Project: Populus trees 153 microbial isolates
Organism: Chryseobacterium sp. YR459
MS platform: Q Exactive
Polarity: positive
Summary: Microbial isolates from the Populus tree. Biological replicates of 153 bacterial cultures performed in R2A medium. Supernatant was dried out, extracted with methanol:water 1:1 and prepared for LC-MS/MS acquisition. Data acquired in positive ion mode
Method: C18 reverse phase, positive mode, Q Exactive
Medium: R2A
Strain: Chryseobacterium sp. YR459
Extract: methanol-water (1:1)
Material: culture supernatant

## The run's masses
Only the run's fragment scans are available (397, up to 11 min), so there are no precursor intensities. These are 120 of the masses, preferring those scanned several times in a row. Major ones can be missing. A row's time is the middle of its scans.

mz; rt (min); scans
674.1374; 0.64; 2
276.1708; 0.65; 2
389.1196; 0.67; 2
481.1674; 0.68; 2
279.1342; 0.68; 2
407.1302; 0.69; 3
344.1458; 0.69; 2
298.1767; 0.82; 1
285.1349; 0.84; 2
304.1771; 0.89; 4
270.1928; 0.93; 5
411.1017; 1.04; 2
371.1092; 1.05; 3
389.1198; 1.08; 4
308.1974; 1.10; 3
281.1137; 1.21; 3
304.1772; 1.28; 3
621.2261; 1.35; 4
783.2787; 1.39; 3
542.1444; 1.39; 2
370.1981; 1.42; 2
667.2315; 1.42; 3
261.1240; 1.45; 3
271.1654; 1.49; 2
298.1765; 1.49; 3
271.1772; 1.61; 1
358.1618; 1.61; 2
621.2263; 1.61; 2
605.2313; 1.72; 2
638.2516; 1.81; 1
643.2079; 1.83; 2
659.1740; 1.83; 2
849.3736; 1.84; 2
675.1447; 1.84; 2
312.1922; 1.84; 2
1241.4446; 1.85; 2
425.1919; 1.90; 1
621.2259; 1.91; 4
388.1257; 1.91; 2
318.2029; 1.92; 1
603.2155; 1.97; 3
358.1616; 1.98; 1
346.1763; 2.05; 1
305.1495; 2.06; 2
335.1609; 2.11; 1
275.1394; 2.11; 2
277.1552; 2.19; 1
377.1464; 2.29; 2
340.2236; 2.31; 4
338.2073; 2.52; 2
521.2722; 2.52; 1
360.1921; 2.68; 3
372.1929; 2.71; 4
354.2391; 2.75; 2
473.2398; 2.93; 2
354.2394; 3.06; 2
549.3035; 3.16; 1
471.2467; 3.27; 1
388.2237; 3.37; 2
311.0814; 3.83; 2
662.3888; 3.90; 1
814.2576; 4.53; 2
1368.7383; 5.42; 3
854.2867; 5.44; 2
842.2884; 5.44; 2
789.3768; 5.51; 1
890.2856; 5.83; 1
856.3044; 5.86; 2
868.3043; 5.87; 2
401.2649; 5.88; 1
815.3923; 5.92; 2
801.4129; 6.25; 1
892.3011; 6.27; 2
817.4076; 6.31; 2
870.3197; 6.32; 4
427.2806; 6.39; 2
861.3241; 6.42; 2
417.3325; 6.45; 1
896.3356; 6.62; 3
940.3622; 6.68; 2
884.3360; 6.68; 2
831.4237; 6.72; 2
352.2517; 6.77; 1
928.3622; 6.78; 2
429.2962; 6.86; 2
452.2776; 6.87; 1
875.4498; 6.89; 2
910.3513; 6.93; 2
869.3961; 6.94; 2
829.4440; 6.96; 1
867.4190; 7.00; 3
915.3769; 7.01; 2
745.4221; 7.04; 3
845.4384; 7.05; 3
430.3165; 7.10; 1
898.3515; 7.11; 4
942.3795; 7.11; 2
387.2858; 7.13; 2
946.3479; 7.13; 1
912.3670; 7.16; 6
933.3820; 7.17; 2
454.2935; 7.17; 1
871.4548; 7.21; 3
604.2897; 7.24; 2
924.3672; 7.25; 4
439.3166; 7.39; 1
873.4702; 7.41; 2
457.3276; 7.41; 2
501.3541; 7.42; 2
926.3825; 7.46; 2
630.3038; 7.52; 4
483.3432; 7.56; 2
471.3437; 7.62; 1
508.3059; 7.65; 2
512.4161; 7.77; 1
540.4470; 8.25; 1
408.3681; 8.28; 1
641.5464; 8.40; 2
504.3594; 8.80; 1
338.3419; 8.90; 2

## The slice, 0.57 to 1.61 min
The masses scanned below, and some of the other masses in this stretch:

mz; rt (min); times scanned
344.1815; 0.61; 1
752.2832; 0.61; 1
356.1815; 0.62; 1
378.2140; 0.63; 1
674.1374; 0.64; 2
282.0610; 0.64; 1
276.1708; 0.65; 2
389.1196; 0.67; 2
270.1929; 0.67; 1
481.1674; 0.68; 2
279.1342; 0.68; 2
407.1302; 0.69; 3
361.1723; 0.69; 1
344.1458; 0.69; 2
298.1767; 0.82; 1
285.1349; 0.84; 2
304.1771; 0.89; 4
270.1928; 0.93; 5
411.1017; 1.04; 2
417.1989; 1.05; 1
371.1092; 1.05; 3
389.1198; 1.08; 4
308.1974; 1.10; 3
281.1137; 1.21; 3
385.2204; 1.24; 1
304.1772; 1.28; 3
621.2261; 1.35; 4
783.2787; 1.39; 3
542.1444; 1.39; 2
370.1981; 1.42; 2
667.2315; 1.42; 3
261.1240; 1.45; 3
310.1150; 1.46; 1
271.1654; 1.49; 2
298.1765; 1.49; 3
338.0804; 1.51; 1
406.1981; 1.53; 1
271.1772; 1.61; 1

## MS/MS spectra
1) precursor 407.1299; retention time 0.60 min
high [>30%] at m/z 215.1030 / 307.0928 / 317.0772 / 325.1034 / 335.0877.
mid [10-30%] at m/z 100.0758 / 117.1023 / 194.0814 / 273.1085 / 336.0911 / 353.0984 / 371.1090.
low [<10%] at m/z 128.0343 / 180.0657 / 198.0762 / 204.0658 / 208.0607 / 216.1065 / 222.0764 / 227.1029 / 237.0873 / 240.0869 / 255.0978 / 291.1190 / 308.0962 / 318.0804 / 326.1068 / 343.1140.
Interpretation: C15H23N2O11+; most likely C15H22N2O11 as [M+H]+. No structure assigned.
Annotated peaks:
  100.0758 = C5H10NO+
  117.1023 = C5H13N2O+
  128.0343 = C5H6NO3+
  180.0657 = C9H10NO3+
  194.0814 = C10H12NO3+
  198.0762 = C9H12NO4+
  204.0658 = C11H10NO3+
  208.0607 = C10H10NO4+
  215.1030 = C9H15N2O4+
  222.0764 = C11H12NO4+
  227.1029 = C10H15N2O4+
  237.0873 = C11H13N2O4+
  240.0869 = C11H14NO5+
  255.0978 = C11H15N2O5+
  273.1085 = C11H17N2O6+
  291.1190 = C11H19N2O7+
  307.0928 = C14H15N2O6+
  317.0772 = C15H13N2O6+
  325.1034 = C14H17N2O7+
  335.0877 = C15H15N2O7+
  343.1140 = C14H19N2O8+ (loss of CH2O2 + H2O)
  353.0984 = C15H17N2O8+ (loss of 3 H2O)
  371.1090 = C15H19N2O9+ (loss of 2 H2O)

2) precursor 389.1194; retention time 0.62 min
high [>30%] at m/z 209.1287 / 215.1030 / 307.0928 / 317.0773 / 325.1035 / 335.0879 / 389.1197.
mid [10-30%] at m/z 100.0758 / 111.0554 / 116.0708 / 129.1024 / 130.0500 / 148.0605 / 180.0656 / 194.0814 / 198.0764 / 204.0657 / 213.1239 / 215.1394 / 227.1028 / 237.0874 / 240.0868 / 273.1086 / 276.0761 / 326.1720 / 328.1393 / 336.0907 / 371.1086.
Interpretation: Comes out with scan 1, and together they fit one molecule, C15H22N2O11, as [M+H]+ there and [M+H-H2O]+ here. The ion is then C15H21N2O10+.
Annotated peaks:
  100.0758 = C5H10NO+
  111.0554 = C5H7N2O+
  116.0708 = C5H10NO2+
  129.1024 = C6H13N2O+
  130.0500 = C5H8NO3+
  148.0605 = C5H10NO4+
  180.0656 = C9H10NO3+
  194.0814 = C10H12NO3+
  198.0764 = C9H12NO4+
  204.0657 = C11H10NO3+
  209.1287 = C11H17N2O2+
  213.1239 = C10H17N2O3+
  215.1030 = C9H15N2O4+
  227.1028 = C10H15N2O4+
  237.0874 = C11H13N2O4+
  240.0868 = C11H14NO5+
  273.1086 = C11H17N2O6+
  307.0928 = C14H15N2O6+
  317.0773 = C15H13N2O6+
  325.1035 = C14H17N2O7+ (loss of CH2O2 + H2O)
  335.0879 = C15H15N2O7+ (loss of 3 H2O)
  371.1086 = C15H19N2O9+ (loss of H2O)
  389.1197 = C15H21N2O10+ (precursor)

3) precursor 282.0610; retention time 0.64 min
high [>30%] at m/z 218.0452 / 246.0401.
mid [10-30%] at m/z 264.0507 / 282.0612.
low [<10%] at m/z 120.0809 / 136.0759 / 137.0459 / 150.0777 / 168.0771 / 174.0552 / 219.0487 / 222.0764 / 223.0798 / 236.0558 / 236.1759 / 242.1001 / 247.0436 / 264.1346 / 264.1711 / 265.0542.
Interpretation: C12H12NO7+; most likely C12H11NO7 as [M+H]+. No structure assigned.
Annotated peaks:
  120.0809 = C8H10N+
  218.0452 = C11H8NO4+ (loss of CH2O2 + H2O)
  246.0401 = C12H8NO5+ (loss of 2 H2O)
  264.0507 = C12H10NO6+ (loss of H2O)
  282.0612 = C12H12NO7+ (precursor)

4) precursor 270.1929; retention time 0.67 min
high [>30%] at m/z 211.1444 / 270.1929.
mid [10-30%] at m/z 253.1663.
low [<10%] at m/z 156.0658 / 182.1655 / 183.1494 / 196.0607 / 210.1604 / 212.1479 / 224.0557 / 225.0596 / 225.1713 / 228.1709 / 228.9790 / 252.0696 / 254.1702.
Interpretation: C12H24N5O2+; most likely C12H23N5O2 as [M+H]+. No structure assigned. Class: Carboxylic acids and derivatives.
Candidates for C12H23N5O2 [M+H]+, with the chance of each:
  cyclo(L-Leu-Arg), CC(C)CC1NC(=O)C(CCCNC(=N)N)NC1=O (0.43)
  CCC(C)C1NC(=O)C(CCCNC(=N)N)NC1=O (in silico) (0.04)
  not listed (0.53)
Annotated peaks:
  183.1494 = C10H19N2O+ (loss of C2H5N3O)
  210.1604 = C11H20N3O+ (loss of CH4N2O)
  211.1444 = C11H19N2O2+ (loss of CH5N3)
  253.1663 = C12H21N4O2+ (loss of NH3)
  270.1929 = C12H24N5O2+ (precursor)

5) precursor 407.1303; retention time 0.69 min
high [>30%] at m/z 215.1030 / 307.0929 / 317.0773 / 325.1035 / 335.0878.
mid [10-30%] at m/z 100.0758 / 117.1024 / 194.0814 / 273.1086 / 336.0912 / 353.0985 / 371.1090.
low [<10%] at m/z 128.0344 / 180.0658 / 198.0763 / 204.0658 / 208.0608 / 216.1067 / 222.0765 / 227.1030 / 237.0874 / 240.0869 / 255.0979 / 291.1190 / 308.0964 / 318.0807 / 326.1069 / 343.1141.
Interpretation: C15H23N2O11+; most likely C15H22N2O11 as [M+H]+. No structure assigned.
Annotated peaks:
  100.0758 = C5H10NO+
  117.1024 = C5H13N2O+
  128.0344 = C5H6NO3+
  180.0658 = C9H10NO3+
  194.0814 = C10H12NO3+
  198.0763 = C9H12NO4+
  204.0658 = C11H10NO3+
  208.0608 = C10H10NO4+
  215.1030 = C9H15N2O4+
  222.0765 = C11H12NO4+
  227.1030 = C10H15N2O4+
  237.0874 = C11H13N2O4+
  240.0869 = C11H14NO5+
  255.0979 = C11H15N2O5+
  273.1086 = C11H17N2O6+
  307.0929 = C14H15N2O6+
  317.0773 = C15H13N2O6+
  325.1035 = C14H17N2O7+
  335.0878 = C15H15N2O7+
  343.1141 = C14H19N2O8+ (loss of CH2O2 + H2O)
  353.0985 = C15H17N2O8+ (loss of 3 H2O)
  371.1090 = C15H19N2O9+ (loss of 2 H2O)

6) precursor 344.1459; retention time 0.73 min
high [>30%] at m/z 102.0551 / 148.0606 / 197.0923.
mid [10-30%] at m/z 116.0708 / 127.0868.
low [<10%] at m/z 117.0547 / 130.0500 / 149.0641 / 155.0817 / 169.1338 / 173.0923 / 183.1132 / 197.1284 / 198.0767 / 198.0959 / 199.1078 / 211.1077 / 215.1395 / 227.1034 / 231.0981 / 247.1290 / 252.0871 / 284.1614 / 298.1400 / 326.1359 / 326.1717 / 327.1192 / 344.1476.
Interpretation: C14H22N3O7+; most likely C14H21N3O7 as [M+H]+. No structure assigned.
Annotated peaks:
  102.0551 = C4H8NO2+
  116.0708 = C5H10NO2+
  127.0868 = C6H11N2O+
  130.0500 = C5H8NO3+
  148.0606 = C5H10NO4+
  155.0817 = C7H11N2O2+
  169.1338 = C9H17N2O+
  197.0923 = C9H13N2O3+
  231.0981 = C9H15N2O5+
  344.1476 = C14H22N3O7+ (precursor)

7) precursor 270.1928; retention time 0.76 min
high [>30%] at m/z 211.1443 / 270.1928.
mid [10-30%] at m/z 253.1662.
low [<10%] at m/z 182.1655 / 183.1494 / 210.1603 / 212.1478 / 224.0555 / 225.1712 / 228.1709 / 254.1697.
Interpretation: C12H24N5O2+; most likely C12H23N5O2 as [M+H]+. No structure assigned. Class: Carboxylic acids and derivatives.
Candidates for C12H23N5O2 [M+H]+, with the chance of each:
  cyclo(L-Leu-Arg), CC(C)CC1NC(=O)C(CCCNC(=N)N)NC1=O (0.43)
  CCC(C)C1NC(=O)C(CCCNC(=N)N)NC1=O (in silico) (0.04)
  not listed (0.53)
Annotated peaks:
  183.1494 = C10H19N2O+ (loss of C2H5N3O)
  210.1603 = C11H20N3O+ (loss of CH4N2O)
  211.1443 = C11H19N2O2+ (loss of CH5N3)
  253.1662 = C12H21N4O2+ (loss of NH3)
  270.1928 = C12H24N5O2+ (precursor)

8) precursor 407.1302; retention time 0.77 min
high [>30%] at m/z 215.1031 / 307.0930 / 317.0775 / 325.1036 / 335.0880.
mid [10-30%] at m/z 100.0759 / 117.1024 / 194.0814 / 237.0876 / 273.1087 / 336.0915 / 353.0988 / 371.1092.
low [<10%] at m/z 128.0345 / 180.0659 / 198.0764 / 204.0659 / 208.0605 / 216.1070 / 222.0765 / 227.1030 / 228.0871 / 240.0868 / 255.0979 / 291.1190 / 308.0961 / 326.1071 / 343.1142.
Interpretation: C15H23N2O11+; most likely C15H22N2O11 as [M+H]+. No structure assigned.
Annotated peaks:
  100.0759 = C5H10NO+
  117.1024 = C5H13N2O+
  128.0345 = C5H6NO3+
  180.0659 = C9H10NO3+
  194.0814 = C10H12NO3+
  198.0764 = C9H12NO4+
  204.0659 = C11H10NO3+
  208.0605 = C10H10NO4+
  215.1031 = C9H15N2O4+
  222.0765 = C11H12NO4+
  227.1030 = C10H15N2O4+
  228.0871 = C10H14NO5+
  237.0876 = C11H13N2O4+
  240.0868 = C11H14NO5+
  255.0979 = C11H15N2O5+
  273.1087 = C11H17N2O6+
  291.1190 = C11H19N2O7+
  307.0930 = C14H15N2O6+
  317.0775 = C15H13N2O6+
  325.1036 = C14H17N2O7+
  335.0880 = C15H15N2O7+
  343.1142 = C14H19N2O8+ (loss of CH2O2 + H2O)
  353.0988 = C15H17N2O8+ (loss of 3 H2O)
  371.1092 = C15H19N2O9+ (loss of 2 H2O)

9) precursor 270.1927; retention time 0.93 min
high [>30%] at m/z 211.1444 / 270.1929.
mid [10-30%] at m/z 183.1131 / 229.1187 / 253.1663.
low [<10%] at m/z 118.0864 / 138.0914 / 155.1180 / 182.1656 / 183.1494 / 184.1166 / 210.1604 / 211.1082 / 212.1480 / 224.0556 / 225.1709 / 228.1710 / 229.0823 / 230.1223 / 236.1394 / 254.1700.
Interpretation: C12H24N5O2+; most likely C12H23N5O2 as [M+H]+. No structure assigned. Class: Carboxylic acids and derivatives.
Candidates for C12H23N5O2 [M+H]+, with the chance of each:
  cyclo(L-Leu-Arg), CC(C)CC1NC(=O)C(CCCNC(=N)N)NC1=O (0.50)
  CCC(C)C1NC(=O)C(CCCNC(=N)N)NC1=O (in silico) (0.06)
  not listed (0.44)
Annotated peaks:
  118.0864 = C5H12NO2+
  183.1131 = C9H15N2O2+ (loss of C3H9N3)
  183.1494 = C10H19N2O+ (loss of C2H5N3O)
  210.1604 = C11H20N3O+ (loss of CH4N2O)
  211.1444 = C11H19N2O2+ (loss of CH5N3)
  253.1663 = C12H21N4O2+ (loss of NH3)
  270.1929 = C12H24N5O2+ (precursor)

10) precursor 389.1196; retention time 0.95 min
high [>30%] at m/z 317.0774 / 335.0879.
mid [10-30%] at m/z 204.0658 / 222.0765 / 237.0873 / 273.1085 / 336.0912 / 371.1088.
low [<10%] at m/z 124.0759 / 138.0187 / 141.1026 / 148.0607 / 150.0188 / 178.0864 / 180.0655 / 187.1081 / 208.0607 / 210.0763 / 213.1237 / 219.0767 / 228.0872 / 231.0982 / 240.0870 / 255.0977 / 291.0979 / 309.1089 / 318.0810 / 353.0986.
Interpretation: C15H21N2O10+; most likely C15H20N2O10 as [M+H]+. No structure assigned.
Annotated peaks:
  138.0187 = C6H4NO3+
  150.0188 = C7H4NO3+
  204.0658 = C11H10NO3+
  208.0607 = C10H10NO4+
  219.0767 = C11H11N2O3+
  222.0765 = C11H12NO4+
  237.0873 = C11H13N2O4+
  240.0870 = C11H14NO5+
  255.0977 = C11H15N2O5+
  273.1085 = C11H17N2O6+
  317.0774 = C15H13N2O6+
  335.0879 = C15H15N2O7+ (loss of 3 H2O)
  353.0986 = C15H17N2O8+ (loss of 2 H2O)
  371.1088 = C15H19N2O9+ (loss of H2O)

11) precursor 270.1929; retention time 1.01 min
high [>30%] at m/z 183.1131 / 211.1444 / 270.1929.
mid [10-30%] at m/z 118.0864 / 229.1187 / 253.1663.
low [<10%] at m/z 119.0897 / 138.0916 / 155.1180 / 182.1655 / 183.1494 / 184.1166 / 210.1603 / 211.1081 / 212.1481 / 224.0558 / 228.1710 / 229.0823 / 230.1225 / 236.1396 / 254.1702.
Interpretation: C12H24N5O2+; most likely C12H23N5O2 as [M+H]+. No structure assigned. Class: Carboxylic acids and derivatives.
Candidates for C12H23N5O2 [M+H]+, with the chance of each:
  cyclo(L-Leu-Arg), CC(C)CC1NC(=O)C(CCCNC(=N)N)NC1=O (0.50)
  CCC(C)C1NC(=O)C(CCCNC(=N)N)NC1=O (in silico) (0.06)
  not listed (0.44)
Annotated peaks:
  118.0864 = C5H12NO2+
  183.1131 = C9H15N2O2+ (loss of C3H9N3)
  183.1494 = C10H19N2O+ (loss of C2H5N3O)
  210.1603 = C11H20N3O+ (loss of CH4N2O)
  211.1444 = C11H19N2O2+ (loss of CH5N3)
  253.1663 = C12H21N4O2+ (loss of NH3)
  270.1929 = C12H24N5O2+ (precursor)

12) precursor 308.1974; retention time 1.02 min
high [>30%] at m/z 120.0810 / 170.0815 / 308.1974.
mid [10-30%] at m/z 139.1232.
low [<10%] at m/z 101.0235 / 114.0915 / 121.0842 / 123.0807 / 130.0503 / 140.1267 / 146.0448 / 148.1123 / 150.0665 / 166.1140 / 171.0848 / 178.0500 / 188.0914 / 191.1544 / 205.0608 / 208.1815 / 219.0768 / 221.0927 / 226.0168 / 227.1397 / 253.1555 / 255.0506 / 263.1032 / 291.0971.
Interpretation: Ion formula C16H26N3O3+; adduct and structure open.
Annotated peaks:
  114.0915 = C6H12NO+
  120.0810 = C8H10N+
  139.1232 = C8H15N2+
  170.0815 = C8H12NO3+
  227.1397 = C11H19N2O3+ (loss of C5H7N)
  308.1974 = C16H26N3O3+ (precursor)

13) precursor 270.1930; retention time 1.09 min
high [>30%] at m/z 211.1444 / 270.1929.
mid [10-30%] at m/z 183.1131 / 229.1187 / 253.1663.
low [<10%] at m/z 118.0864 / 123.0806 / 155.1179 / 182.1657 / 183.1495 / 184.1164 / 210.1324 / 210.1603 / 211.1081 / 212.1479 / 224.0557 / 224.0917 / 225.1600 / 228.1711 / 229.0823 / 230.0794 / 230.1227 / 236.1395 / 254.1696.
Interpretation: C12H24N5O2+; most likely C12H23N5O2 as [M+H]+. No structure assigned. Class: Carboxylic acids and derivatives.
Candidates for C12H23N5O2 [M+H]+, with the chance of each:
  cyclo(L-Leu-Arg), CC(C)CC1NC(=O)C(CCCNC(=N)N)NC1=O (0.50)
  CCC(C)C1NC(=O)C(CCCNC(=N)N)NC1=O (in silico) (0.06)
  not listed (0.44)
Annotated peaks:
  118.0864 = C5H12NO2+
  183.1131 = C9H15N2O2+ (loss of C3H9N3)
  183.1495 = C10H19N2O+ (loss of C2H5N3O)
  210.1603 = C11H20N3O+ (loss of CH4N2O)
  211.1444 = C11H19N2O2+ (loss of CH5N3)
  253.1663 = C12H21N4O2+ (loss of NH3)
  270.1929 = C12H24N5O2+ (precursor)

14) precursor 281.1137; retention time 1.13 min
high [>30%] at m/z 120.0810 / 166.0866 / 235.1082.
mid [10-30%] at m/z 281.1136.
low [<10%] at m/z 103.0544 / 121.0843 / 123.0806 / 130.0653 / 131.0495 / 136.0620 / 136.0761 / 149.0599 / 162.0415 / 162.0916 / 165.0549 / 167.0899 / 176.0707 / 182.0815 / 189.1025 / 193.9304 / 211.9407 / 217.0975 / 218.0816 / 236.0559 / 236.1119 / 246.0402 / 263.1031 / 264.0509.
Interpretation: C13H16N2O5, [M+H]+: Asp-Phe or an isomer (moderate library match). NC(CC(=O)O)C(O)=NC(Cc1ccccc1)C(=O)O. (Organic acids and derivatives > Carboxylic acids and derivatives).
Annotated peaks:
  103.0544 = C8H7+
  120.0810 = C8H10N+
  130.0653 = C9H8N+
  131.0495 = C9H7O+
  149.0599 = C9H9O2+
  166.0866 = C9H12NO2+
  217.0975 = C12H13N2O2+ (loss of CH2O2 + H2O)
  235.1082 = C12H15N2O3+ (loss of CH2O2)
  281.1136 = C13H17N2O5+ (precursor)

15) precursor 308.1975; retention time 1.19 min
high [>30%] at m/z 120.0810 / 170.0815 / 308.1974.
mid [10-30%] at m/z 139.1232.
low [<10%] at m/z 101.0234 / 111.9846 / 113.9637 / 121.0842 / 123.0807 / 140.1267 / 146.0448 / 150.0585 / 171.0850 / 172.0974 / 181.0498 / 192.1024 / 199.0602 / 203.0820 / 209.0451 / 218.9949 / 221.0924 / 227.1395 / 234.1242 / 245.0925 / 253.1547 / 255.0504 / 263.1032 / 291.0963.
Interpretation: Ion formula C16H26N3O3+; adduct and structure open.
Annotated peaks:
  120.0810 = C8H10N+
  139.1232 = C8H15N2+
  170.0815 = C8H12NO3+
  227.1395 = C11H19N2O3+ (loss of C5H7N)
  308.1974 = C16H26N3O3+ (precursor)

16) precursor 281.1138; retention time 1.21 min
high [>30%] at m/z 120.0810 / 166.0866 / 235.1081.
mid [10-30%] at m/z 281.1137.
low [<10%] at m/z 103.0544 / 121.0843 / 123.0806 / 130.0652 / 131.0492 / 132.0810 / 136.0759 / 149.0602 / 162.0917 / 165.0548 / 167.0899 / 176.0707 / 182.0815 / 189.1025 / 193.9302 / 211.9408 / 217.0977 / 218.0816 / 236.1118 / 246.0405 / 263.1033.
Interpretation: [M+H]+ of C13H16N2O5. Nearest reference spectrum Asp-Phe, NC(CC(=O)O)C(O)=NC(Cc1ccccc1)C(=O)O; the fit is partial, so an isomer is as likely. (Organic acids and derivatives / Carboxylic acids and derivatives).
Annotated peaks:
  103.0544 = C8H7+
  120.0810 = C8H10N+
  130.0652 = C9H8N+
  131.0492 = C9H7O+
  149.0602 = C9H9O2+
  166.0866 = C9H12NO2+
  217.0977 = C12H13N2O2+ (loss of CH2O2 + H2O)
  235.1081 = C12H15N2O3+ (loss of CH2O2)
  281.1137 = C13H17N2O5+ (precursor)

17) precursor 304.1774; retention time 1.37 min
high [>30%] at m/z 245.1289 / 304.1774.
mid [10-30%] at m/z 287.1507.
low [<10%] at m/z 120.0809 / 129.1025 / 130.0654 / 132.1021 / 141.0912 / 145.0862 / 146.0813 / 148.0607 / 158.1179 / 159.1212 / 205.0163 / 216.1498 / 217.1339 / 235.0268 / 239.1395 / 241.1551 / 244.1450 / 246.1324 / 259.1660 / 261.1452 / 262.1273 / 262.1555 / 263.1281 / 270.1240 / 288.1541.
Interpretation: C15H22N5O2+; most likely C15H21N5O2 as [M+H]+. No structure assigned. Class: Carboxylic acids and derivatives.
Candidates for C15H21N5O2 [M+H]+, with the chance of each:
  N=C(N)NCCCC1NC(=O)C(Cc2ccccc2)NC1=O (0.43)
  not listed (0.57)
Annotated peaks:
  129.1025 = C6H13N2O+
  158.1179 = C8H16NO2+
  217.1339 = C13H17N2O+ (loss of C2H5N3O)
  244.1450 = C14H18N3O+ (loss of CH4N2O)
  245.1289 = C14H17N2O2+ (loss of CH5N3)
  287.1507 = C15H19N4O2+ (loss of NH3)
  304.1774 = C15H22N5O2+ (precursor)

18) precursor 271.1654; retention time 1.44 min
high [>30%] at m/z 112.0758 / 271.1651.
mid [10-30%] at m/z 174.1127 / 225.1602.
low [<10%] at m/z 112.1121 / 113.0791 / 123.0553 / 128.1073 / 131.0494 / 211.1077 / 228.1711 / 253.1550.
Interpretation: C13H23N2O4+; most likely C13H22N2O4 as [M+H]+. No structure assigned. Class: Carboxylic acids and derivatives.
Annotated peaks:
  112.0758 = C6H10NO+
  174.1127 = C8H16NO3+ (loss of C5H7NO)
  225.1602 = C12H21N2O2+ (loss of CH2O2)
  271.1651 = C13H23N2O4+ (precursor)

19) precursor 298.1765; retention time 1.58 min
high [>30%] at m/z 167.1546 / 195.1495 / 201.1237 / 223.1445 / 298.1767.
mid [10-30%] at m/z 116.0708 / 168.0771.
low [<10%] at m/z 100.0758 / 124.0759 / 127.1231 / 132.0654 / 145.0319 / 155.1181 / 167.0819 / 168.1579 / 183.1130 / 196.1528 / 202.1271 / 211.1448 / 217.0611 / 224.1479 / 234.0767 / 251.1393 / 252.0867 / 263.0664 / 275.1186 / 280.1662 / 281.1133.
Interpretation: Tentative composition C14H24N3O4+.
Annotated peaks:
  116.0708 = C5H10NO2+
  124.0759 = C7H10NO+
  155.1181 = C8H15N2O+
  167.0819 = C8H11N2O2+
  167.1546 = C10H19N2+
  168.0771 = C7H10N3O2+
  195.1495 = C11H19N2O+
  201.1237 = C9H17N2O3+ (loss of C5H7NO)
  211.1448 = C11H19N2O2+ (loss of C3H5NO2)
  223.1445 = C12H19N2O2+ (loss of C2H5NO2)
  280.1662 = C14H22N3O3+ (loss of H2O)
  298.1767 = C14H24N3O4+ (precursor)

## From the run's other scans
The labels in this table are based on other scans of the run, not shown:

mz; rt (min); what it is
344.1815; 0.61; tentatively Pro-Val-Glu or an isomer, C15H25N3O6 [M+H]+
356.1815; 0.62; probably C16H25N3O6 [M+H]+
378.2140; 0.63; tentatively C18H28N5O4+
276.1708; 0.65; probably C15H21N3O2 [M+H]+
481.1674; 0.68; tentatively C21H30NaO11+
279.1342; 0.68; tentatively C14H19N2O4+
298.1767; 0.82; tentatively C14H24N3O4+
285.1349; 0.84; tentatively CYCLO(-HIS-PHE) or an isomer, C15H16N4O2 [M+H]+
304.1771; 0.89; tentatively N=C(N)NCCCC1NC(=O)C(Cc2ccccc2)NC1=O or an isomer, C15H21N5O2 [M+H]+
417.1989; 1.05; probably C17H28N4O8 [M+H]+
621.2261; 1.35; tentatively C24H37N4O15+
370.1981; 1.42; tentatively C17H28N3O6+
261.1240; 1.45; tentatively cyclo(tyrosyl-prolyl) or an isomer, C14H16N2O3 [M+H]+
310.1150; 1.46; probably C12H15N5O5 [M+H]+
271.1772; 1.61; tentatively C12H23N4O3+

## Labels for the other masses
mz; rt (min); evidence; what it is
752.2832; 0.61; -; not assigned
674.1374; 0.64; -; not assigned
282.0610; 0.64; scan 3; probably C12H11NO7 [M+H]+
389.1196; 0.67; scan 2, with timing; probably [M+H-H2O]+ of the molecule that gives 407.1302 (C15H22N2O11)
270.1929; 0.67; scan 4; probably C12H23N5O2 [M+H]+
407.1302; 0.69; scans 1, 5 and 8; probably C15H22N2O11 [M+H]+
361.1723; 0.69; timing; probably [M+NH4]+ of the molecule that gives 344.1458 (C14H21N3O7)
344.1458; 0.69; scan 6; probably C14H21N3O7 [M+H]+
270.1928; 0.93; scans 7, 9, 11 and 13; probably C12H23N5O2 [M+H]+
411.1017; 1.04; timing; probably [M+Na]+ of the molecule that gives 389.1198 (C15H20N2O10)
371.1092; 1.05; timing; probably [M+H-H2O]+ of the molecule that gives 389.1198 (C15H20N2O10)
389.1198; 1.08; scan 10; probably C15H20N2O10 [M+H]+
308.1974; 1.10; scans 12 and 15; C16H26N3O3+
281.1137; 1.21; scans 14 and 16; tentatively Asp-Phe or an isomer, C13H16N2O5 [M+H]+
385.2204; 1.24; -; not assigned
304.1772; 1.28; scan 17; probably C15H21N5O2 [M+H]+
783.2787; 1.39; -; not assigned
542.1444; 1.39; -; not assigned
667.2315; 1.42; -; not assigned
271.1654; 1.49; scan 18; probably C13H22N2O4 [M+H]+
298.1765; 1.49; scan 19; tentatively C14H24N3O4+
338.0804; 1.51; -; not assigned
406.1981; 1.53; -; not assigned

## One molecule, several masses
- At 0.69 min, 2 masses probably come from one molecule, C15H22N2O11: 407.1302 [M+H]+ and 389.1196 [M+H-H2O]+.
- At 0.69 min, 2 masses probably come from one molecule, C14H21N3O7: 344.1458 [M+H]+ and 361.1723 [M+NH4]+.
- At 1.08 min, 3 masses probably come from one molecule, C15H20N2O10: 389.1198 [M+H]+, 411.1017 [M+Na]+ and 371.1092 [M+H-H2O]+.